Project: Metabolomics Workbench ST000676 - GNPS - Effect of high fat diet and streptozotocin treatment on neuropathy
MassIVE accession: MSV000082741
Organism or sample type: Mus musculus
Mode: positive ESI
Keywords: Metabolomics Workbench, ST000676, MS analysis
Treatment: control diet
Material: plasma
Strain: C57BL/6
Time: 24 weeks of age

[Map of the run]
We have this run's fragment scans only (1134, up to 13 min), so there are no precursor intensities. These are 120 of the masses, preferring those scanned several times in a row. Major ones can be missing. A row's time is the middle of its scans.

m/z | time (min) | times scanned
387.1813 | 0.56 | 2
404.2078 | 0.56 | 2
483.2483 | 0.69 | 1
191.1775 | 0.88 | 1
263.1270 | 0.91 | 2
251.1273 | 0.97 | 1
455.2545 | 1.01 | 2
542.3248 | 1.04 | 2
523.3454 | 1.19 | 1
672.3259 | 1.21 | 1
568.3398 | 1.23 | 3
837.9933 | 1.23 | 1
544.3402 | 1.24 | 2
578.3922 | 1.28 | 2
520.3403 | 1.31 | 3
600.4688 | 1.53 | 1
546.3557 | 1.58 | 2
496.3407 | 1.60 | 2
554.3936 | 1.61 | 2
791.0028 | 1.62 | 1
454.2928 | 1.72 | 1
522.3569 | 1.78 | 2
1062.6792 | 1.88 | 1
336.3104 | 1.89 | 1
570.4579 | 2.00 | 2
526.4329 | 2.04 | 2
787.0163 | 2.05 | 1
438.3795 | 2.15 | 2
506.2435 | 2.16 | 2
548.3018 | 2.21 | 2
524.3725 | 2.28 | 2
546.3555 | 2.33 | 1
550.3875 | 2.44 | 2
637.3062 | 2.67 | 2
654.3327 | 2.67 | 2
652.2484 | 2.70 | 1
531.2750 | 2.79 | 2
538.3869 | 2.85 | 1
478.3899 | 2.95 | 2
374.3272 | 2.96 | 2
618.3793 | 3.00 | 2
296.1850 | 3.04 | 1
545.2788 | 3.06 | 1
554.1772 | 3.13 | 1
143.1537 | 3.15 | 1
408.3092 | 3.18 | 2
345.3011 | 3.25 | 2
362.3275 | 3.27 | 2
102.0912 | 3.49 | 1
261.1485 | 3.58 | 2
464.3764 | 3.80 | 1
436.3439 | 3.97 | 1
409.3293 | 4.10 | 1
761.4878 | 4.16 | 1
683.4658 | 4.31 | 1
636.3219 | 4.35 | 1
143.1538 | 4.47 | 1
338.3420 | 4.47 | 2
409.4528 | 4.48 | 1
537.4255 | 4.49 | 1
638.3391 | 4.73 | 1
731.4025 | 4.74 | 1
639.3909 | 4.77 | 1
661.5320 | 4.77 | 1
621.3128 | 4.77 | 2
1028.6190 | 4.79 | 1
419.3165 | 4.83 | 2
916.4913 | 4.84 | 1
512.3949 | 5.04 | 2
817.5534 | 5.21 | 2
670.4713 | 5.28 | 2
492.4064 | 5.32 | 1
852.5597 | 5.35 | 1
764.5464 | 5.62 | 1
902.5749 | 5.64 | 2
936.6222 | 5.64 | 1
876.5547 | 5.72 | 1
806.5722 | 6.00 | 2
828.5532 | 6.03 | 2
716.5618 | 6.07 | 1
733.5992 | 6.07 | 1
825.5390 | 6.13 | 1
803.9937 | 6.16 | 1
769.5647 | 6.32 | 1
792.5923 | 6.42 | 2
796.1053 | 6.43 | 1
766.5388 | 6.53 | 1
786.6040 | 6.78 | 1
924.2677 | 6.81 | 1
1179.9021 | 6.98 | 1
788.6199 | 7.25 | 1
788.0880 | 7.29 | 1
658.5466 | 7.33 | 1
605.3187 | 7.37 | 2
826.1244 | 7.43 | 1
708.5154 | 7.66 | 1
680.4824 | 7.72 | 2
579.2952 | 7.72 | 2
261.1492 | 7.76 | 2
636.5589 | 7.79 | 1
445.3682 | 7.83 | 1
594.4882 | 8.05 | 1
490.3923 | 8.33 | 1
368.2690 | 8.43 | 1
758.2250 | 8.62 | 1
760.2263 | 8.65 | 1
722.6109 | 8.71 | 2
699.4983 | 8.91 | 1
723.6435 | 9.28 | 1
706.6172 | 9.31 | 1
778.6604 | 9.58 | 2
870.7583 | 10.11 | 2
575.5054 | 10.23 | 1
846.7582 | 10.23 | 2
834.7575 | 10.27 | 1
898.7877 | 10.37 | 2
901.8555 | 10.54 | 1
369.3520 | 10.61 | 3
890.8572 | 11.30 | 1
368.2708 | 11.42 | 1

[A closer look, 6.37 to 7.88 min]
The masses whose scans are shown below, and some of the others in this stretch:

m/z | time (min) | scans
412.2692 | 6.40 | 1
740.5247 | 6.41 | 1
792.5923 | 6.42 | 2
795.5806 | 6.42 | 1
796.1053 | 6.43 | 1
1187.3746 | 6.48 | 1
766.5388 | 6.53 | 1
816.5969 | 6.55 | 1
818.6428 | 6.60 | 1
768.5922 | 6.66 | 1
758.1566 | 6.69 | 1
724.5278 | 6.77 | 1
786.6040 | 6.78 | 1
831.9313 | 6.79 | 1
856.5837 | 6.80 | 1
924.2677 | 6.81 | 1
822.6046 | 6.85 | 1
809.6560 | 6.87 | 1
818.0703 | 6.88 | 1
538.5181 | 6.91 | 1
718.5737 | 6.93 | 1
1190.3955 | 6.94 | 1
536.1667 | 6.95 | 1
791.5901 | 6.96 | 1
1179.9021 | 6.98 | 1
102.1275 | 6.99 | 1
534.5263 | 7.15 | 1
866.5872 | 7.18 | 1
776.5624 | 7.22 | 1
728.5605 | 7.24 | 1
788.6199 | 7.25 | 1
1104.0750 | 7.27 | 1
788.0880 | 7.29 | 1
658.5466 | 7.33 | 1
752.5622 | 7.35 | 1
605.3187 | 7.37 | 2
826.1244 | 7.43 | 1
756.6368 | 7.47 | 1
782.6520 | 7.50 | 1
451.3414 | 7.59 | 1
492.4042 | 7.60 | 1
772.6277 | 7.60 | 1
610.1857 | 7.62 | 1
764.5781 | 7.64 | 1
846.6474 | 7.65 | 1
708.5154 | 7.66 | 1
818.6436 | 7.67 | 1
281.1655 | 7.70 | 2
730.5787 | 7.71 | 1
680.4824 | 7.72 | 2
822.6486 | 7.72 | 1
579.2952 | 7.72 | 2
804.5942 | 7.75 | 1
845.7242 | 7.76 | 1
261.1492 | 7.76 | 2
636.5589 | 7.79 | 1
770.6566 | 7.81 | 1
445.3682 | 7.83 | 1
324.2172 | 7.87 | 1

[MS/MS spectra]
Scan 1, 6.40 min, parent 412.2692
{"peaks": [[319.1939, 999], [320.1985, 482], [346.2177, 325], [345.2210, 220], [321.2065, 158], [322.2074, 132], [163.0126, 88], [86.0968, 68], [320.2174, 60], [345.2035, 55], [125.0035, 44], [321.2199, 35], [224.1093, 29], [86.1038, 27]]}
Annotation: Losses from the precursor: C3H9NO2 to 321.2065. By mass alone: 86.0968 C5H12N+. Formula: undetermined. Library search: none.

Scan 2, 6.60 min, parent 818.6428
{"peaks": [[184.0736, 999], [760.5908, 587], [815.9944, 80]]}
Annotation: Tentative composition C47H90NNaO6P+. This ion alone may not settle the call. (p = 0.75)

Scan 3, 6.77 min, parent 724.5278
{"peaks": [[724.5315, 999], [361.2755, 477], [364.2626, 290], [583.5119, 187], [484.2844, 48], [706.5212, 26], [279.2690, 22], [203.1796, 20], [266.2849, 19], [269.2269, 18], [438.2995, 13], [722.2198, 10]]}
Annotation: Tentatively the lipid PE O-36:5 (C41H74NO7P, [M+H]+). (p = 0.59).
Peak assignments:
  m/z 724.5315 precursor
  m/z 706.5212 C41H73NO6P+ (loss of H2O)
  m/z 583.5119 C39H67O3+ (loss of C2H8NO4P)
  m/z 484.2844 C25H43NO6P+
  m/z 361.2755 C23H37O3+
  m/z 279.2690 C19H35O+
  m/z 266.2849 C18H36N+
  m/z 203.1796 C15H23+

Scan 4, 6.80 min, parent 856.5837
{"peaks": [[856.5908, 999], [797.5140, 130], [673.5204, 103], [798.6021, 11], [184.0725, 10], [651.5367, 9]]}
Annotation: Ion C48H84NNaO8P+, likely [M+Na]+ of C48H84NO8P; structure open. (p = 0.88). Likely class: Glycerophospholipids.
Peak assignments:
  m/z 856.5908 precursor
  m/z 797.5140 C45H75NaO8P+ (loss of C3H9N)

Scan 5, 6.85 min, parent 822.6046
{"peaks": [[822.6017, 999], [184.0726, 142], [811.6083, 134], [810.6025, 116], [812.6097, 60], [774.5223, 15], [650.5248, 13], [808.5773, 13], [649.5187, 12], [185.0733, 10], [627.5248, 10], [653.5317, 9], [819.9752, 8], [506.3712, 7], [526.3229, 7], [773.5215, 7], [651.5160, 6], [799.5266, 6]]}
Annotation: Tentative composition C47H85NO8P+. (p = 0.81).
Peak assignments:
  m/z 822.6017 precursor
  m/z 649.5187 C36H74O7P+ (loss of C11H11NO)
  m/z 184.0726 C5H15NO4P+

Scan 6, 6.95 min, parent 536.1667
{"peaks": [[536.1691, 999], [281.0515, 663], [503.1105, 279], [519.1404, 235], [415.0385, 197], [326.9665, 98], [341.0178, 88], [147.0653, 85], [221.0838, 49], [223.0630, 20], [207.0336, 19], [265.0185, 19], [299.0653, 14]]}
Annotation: Reads as siloxane background ion. (p = 0.95)

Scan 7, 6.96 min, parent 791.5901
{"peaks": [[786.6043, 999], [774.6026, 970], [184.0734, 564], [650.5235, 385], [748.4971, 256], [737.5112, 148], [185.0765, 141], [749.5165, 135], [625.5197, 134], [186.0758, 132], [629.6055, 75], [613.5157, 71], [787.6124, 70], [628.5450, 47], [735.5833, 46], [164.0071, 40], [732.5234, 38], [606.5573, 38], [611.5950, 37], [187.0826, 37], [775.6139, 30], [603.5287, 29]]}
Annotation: Tentative composition C42H84N2O9P+.

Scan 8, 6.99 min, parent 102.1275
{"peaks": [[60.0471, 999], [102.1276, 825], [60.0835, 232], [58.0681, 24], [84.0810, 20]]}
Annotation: Tentative composition C6H16N+.

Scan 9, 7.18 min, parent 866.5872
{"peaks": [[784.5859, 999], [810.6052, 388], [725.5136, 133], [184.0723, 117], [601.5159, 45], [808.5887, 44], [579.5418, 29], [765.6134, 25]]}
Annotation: Tentatively the lipid PS 40:2 (C46H86NO10P, [M+Na]+). This ion alone may not settle the call. (p = 0.63)

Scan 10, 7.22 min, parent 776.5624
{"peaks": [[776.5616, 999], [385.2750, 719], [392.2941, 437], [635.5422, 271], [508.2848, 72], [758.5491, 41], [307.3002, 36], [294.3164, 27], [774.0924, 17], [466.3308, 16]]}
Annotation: Tentatively the lipid PE O-40:7 (C45H78NO7P, [M+H]+). (p = 0.51).
Peak assignments:
  m/z 776.5616 precursor
  m/z 758.5491 C45H77NO6P+ (loss of H2O)
  m/z 635.5422 C43H71O3+ (loss of C2H8NO4P)
  m/z 508.2848 C27H43NO6P+
  m/z 385.2750 C25H37O3+
  m/z 307.3002 C21H39O+

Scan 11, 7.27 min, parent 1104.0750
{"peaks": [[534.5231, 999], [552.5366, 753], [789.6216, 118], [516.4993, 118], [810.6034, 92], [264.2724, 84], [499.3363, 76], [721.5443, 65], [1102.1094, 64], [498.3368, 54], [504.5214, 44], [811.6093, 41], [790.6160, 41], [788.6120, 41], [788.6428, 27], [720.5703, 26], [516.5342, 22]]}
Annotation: Tentative composition C70H139N2O6+. Some main peaks are unassigned, so the spectrum may be mixed.

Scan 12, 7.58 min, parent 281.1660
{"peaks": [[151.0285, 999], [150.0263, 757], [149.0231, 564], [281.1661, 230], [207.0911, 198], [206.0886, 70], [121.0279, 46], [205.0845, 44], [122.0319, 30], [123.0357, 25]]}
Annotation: Tentative composition C16H23O4+. What was isolated is the M+2 isotope of that ion.

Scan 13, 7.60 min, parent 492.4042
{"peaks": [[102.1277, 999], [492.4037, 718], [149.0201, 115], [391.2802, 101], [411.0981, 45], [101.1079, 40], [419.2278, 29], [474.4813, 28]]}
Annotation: Tentative composition C30H54NO4+. This scan alone may not settle the call. (p = 0.63).
Peak assignments:
  m/z 492.4037 precursor
  m/z 102.1277 C6H16N+

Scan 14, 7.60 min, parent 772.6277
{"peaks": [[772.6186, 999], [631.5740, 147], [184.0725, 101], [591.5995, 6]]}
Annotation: Composition C44H87NO7P+; not identified further. This scan alone may not settle the call.

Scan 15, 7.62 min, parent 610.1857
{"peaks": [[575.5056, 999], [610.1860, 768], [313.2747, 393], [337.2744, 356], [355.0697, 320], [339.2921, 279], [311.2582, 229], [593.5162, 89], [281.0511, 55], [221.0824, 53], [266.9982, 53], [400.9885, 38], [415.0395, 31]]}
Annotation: Reads as siloxane background ion. (p = 0.95)

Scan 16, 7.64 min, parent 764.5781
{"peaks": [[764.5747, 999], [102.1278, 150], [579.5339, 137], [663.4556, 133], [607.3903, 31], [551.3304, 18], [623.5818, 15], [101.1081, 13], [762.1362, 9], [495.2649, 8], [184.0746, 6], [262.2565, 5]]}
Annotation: By mass alone: 102.1278 C6H16N+, 101.1081 C5H13N2+. Formula: undetermined. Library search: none.

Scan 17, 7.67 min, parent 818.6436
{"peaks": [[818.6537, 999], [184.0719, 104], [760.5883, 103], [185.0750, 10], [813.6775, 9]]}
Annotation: Composition C47H90NNaO6P+; not identified further. This ion alone may not settle the call.

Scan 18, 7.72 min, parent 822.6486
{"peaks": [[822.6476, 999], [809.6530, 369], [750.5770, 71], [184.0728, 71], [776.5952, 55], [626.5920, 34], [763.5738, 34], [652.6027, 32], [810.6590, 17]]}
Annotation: Composition C46H89NNaO9+; not identified further. This ion alone may not settle the call.

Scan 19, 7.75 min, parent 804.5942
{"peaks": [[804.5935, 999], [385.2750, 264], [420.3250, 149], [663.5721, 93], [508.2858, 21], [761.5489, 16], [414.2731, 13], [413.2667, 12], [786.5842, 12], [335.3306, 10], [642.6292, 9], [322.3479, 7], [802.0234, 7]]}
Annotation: Likely the lipid PE O-42:7 (C47H82NO7P, [M+H]+). (p = 0.74).
Peak assignments:
  m/z 804.5935 precursor
  m/z 786.5842 C47H81NO6P+ (loss of H2O)
  m/z 761.5489 C45H78O7P+ (loss of C2H5N)
  m/z 663.5721 C45H75O3+ (loss of C2H8NO4P)
  m/z 508.2858 C27H43NO6P+
  m/z 385.2750 C25H37O3+

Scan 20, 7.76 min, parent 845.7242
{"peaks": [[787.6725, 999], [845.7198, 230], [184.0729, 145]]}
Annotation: Likely the lipid HexCer 42:1;O3 (C48H93NO9, [M+NH4]+). This scan alone may not settle the call. (p = 0.79)

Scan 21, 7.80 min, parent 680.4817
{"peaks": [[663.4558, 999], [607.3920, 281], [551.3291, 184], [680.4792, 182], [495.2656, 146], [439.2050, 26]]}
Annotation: Tentatively Tris(2,4-di-tert-butylphenyl)phosphate, CC(C)(C)c1ccc(OP(=O)(Oc2ccc(C(C)(C)C)cc2C(C)(C)C)Oc2ccc(C(C)(C)C)cc2C(C)(C)C)c(C(C)(C)C)c1 (C42H63O4P, [M+NH4]+). (p = 0.61). Likely class: Organic phosphoric acids and derivatives.
Structure candidates for C42H63O4P [M+NH4]+, most likely first:
  Tris(2,4-di-tert-butylphenyl)phosphate, CC(C)(C)c1ccc(OP(=O)(Oc2ccc(C(C)(C)C)cc2C(C)(C)C)Oc2ccc(C(C)(C)C)cc2C(C)(C)C)c(C(C)(C)C)c1 (0.61)
  tris(3,5-ditert-butylphenyl) phosphate, CC(C)(C)c1cc(OP(=O)(Oc2cc(C(C)(C)C)cc(C(C)(C)C)c2)Oc2cc(C(C)(C)C)cc(C(C)(C)C)c2)cc(C(C)(C)C)c1 (0.04)
  something else (0.35)
Peak assignments:
  m/z 680.4792 precursor
  m/z 663.4558 C42H64O4P+ (loss of NH3)
  m/z 607.3920 C38H56O4P+ (loss of C4H11N)
  m/z 551.3291 C34H48O4P+ (loss of C8H19N)
  m/z 495.2656 C30H40O4P+ (loss of C12H27N)

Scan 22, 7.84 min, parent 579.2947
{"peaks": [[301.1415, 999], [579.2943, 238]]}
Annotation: Composition C32H44NaO8+; not identified further. This scan alone may not settle the call. (p = 0.96)

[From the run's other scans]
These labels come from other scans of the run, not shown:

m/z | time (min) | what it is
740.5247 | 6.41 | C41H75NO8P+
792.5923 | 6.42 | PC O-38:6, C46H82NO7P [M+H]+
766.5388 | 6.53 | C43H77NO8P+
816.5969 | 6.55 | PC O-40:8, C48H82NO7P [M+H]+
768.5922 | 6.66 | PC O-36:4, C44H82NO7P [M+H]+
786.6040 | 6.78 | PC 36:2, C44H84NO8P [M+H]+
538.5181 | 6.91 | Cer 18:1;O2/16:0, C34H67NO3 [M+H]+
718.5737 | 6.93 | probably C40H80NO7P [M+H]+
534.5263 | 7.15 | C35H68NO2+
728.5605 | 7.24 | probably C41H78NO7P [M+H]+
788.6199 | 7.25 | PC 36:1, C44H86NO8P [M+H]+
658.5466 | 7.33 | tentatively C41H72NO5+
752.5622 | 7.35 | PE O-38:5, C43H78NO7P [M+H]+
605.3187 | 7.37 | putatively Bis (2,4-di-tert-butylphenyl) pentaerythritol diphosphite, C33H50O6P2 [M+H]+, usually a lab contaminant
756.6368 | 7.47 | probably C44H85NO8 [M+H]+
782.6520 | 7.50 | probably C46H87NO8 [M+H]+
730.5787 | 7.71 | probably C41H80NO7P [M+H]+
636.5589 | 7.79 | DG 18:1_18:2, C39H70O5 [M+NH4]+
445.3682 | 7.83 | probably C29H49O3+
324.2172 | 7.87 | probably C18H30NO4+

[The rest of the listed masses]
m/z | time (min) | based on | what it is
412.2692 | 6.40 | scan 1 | no label
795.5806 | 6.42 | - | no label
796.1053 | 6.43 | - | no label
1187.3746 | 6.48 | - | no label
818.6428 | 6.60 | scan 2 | tentatively C47H90NNaO6P+
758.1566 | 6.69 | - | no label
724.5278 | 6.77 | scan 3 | tentatively PE O-36:5, C41H74NO7P [M+H]+
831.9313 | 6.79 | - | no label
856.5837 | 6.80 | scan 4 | probably C48H84NO8P [M+Na]+
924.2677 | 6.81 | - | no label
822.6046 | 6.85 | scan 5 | tentatively C47H85NO8P+
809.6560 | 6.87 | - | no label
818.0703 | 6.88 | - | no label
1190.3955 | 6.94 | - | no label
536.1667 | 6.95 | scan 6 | probably a siloxane background ion
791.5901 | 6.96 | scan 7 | tentatively C42H84N2O9P+
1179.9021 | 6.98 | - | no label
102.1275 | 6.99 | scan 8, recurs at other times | tentatively C6H16N+ (perhaps background, or a peak's tail)
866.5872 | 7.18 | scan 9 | tentatively PS 40:2, C46H86NO10P [M+Na]+
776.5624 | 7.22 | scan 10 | tentatively PE O-40:7, C45H78NO7P [M+H]+
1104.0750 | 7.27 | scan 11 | tentatively C70H139N2O6+ (the spectrum may be mixed)
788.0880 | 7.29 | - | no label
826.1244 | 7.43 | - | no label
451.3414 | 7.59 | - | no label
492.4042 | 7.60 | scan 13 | tentatively C30H54NO4+
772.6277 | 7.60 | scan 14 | probably C44H87NO7P+
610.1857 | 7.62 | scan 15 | probably a siloxane background ion
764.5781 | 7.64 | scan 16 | no label
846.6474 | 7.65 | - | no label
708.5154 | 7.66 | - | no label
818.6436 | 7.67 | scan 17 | probably C47H90NNaO6P+
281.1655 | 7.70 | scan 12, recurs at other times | perhaps an isotope peak of C16H23O4+ (perhaps background, or a peak's tail)
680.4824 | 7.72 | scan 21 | tentatively Tris(2,4-di-tert-butylphenyl)phosphate, C42H63O4P [M+NH4]+, usually a lab contaminant
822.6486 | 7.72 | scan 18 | probably C46H89NNaO9+
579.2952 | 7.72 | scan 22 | probably C32H44NaO8+
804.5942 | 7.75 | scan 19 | likely PE O-42:7, C47H82NO7P [M+H]+
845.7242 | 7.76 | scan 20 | likely HexCer 42:1;O3, C48H93NO9 [M+NH4]+
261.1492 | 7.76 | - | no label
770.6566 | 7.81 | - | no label